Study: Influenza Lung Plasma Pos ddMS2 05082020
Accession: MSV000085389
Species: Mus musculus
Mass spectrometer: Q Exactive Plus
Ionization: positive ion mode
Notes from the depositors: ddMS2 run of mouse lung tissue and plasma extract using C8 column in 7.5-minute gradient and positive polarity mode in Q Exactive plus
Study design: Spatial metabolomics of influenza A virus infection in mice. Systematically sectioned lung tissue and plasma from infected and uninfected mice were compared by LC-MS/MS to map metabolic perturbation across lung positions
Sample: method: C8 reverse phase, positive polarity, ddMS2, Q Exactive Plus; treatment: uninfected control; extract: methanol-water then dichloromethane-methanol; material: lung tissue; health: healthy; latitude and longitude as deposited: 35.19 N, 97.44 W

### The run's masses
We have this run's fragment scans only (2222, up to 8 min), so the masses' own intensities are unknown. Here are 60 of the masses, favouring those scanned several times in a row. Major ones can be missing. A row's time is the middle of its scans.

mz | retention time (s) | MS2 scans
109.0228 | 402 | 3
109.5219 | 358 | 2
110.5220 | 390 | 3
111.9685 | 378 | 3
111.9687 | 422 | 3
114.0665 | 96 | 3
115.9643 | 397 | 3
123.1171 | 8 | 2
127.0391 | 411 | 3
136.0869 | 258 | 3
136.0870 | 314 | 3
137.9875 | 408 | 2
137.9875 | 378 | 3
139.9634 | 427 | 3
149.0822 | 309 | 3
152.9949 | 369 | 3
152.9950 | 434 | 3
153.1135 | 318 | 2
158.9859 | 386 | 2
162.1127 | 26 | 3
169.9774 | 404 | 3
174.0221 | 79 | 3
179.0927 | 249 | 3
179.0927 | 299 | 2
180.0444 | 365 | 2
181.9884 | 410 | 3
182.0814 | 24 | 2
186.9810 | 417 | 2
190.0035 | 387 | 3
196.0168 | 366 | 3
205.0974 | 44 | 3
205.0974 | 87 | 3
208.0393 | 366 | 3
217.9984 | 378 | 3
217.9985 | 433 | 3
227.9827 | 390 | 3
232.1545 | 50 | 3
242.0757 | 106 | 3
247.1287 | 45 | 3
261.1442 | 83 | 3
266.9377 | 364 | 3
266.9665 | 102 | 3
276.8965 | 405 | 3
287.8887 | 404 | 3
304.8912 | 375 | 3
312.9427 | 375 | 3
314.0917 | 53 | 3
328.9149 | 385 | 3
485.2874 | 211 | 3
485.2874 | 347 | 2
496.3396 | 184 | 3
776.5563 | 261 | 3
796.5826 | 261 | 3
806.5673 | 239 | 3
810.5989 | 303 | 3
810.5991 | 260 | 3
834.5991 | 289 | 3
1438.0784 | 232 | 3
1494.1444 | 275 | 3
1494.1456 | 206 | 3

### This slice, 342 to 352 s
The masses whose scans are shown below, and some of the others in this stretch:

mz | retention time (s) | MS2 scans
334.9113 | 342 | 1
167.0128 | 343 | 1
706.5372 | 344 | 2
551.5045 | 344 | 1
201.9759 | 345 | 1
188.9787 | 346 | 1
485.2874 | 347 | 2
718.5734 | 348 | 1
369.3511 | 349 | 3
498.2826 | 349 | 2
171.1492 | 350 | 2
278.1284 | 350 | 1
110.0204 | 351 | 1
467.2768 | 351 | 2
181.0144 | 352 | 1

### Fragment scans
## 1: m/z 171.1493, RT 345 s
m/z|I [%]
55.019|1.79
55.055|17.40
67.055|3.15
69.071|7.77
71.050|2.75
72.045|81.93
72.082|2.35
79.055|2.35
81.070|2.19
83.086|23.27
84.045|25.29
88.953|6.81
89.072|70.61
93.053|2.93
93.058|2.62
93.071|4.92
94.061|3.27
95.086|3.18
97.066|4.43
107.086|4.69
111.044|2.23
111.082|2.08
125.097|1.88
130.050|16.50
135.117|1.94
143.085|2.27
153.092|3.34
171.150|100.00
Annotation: C9H19N2O+; most likely C9H18N2O as [M+H]+. No structure assigned.
Peak assignments: m/z 171.150 C9H19N2O+ (precursor) | m/z 107.086 C8H11+ | m/z 97.066 C6H9O+ | m/z 93.071 C7H9+ | m/z 89.072 C3H9N2O+ | m/z 84.045 C4H6NO+ | m/z 83.086 C6H11+ | m/z 72.045 C3H6NO+ | m/z 69.071 C5H9+ | m/z 55.055 C4H7+
Ranked candidates for C9H18N2O [M+H]+: 10% 3-Cyclohexyl-1,1-dimethylurea, CN(C)C(=O)NC1CCCCC1 | 90% none of these

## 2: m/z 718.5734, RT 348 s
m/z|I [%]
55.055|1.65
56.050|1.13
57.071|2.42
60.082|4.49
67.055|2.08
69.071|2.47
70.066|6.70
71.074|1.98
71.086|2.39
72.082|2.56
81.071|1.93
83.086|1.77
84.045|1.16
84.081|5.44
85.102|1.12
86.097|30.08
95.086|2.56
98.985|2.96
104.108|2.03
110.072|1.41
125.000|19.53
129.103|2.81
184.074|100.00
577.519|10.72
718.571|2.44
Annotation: Level 3: PC O-32:1 | C40H80NO7P | [M+H]+. Sum composition; the individual chains are not resolved.
Peak assignments: m/z 718.571 C40H81NO7P+ (precursor) | m/z 184.074 C5H15NO4P+ | m/z 125.000 C2H6O4P+ | m/z 86.097 C5H12N+ | m/z 84.081 C5H10N+ | m/z 70.066 C4H8N+ | m/z 60.082 C3H10N+

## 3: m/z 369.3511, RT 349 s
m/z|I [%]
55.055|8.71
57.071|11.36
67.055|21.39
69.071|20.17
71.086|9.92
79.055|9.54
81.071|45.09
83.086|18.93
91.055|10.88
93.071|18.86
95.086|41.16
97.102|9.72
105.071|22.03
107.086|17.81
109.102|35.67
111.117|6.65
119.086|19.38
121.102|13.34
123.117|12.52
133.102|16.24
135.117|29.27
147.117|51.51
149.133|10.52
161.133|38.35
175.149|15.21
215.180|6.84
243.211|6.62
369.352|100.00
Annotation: The ion is C27H45+. Likely class: Steroids and steroid derivatives.
Peak assignments: m/z 369.352 C27H45+ (precursor) | m/z 215.180 C16H23+ | m/z 175.149 C13H19+ | m/z 161.133 C12H17+ | m/z 149.133 C11H17+ | m/z 147.117 C11H15+ | m/z 135.117 C10H15+ | m/z 133.102 C10H13+ | m/z 123.117 C9H15+ | m/z 121.102 C9H13+ | m/z 119.086 C9H11+ | m/z 111.117 C8H15+ | m/z 109.102 C8H13+ | m/z 107.086 C8H11+ | m/z 105.071 C8H9+ | m/z 97.102 C7H13+ | m/z 95.086 C7H11+ | m/z 93.071 C7H9+ | m/z 91.055 C7H7+ | m/z 83.086 C6H11+ | m/z 81.071 C6H9+ | m/z 79.055 C6H7+ | m/z 71.086 C5H11+ | m/z 69.071 C5H9+ | m/z 67.055 C5H7+ | m/z 57.071 C4H9+ | m/z 55.055 C4H7+

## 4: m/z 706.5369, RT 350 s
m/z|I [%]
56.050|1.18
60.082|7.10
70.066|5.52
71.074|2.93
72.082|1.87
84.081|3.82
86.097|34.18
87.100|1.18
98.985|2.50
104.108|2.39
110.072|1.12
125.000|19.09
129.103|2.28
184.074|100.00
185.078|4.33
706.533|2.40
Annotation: phosphatidylcholine; PC 30:0; C38H76NO8P; [M+H]+.
Peak assignments: m/z 184.074 C5H15NO4P+ | m/z 125.000 C2H6O4P+ | m/z 86.097 C5H12N+ | m/z 70.066 C4H8N+ | m/z 60.082 C3H10N+

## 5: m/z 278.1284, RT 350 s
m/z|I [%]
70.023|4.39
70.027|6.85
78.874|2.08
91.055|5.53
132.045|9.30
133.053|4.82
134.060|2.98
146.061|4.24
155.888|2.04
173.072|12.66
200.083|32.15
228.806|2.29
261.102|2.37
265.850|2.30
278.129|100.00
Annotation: Coelenteramine, Nc1ncc(-c2ccc(O)cc2)nc1Cc1ccccc1 or a close isomer (C17H15N3O, [M+H]+).
Peak assignments: m/z 278.129 C17H16N3O+ (precursor) | m/z 200.083 C11H10N3O+ | m/z 173.072 C10H9N2O+ | m/z 146.061 C9H8NO+ | m/z 134.060 C8H8NO+ | m/z 133.053 C8H7NO+• | m/z 132.045 C8H6NO+ | m/z 91.055 C7H7+
Ranked candidates for C17H15N3O [M+H]+: 42% Coelenteramine, Nc1ncc(-c2ccc(O)cc2)nc1Cc1ccccc1 | 58% none of these

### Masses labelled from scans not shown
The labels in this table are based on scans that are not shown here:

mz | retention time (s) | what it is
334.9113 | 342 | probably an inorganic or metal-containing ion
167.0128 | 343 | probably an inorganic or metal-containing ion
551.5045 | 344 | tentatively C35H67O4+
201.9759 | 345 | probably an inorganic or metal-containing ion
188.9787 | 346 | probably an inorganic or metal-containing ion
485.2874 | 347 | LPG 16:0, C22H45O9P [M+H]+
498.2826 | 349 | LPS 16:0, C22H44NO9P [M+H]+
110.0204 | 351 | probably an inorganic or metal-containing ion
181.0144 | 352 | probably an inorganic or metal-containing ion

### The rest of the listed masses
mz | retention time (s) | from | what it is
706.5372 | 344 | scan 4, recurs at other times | PC 30:0, C38H76NO8P [M+H]+ (perhaps background, or a peak's tail)
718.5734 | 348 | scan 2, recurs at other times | PC O-32:1, C40H80NO7P [M+H]+ (perhaps background, or a peak's tail)
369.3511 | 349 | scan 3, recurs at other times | C27H45+ (perhaps background, or a peak's tail)
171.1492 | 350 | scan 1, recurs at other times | probably C9H18N2O [M+H]+ (perhaps background, or a peak's tail)
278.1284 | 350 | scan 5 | Coelenteramine or an isomer, C17H15N3O [M+H]+
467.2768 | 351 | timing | probably [M+H-H2O]+ of the molecule that gives 485.2874 (LPG 16:0)

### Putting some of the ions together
- At 347 s, 2 masses probably come from one molecule, LPG 16:0 (C22H45O9P): 485.2874 [M+H]+ and 467.2768 [M+H-H2O]+.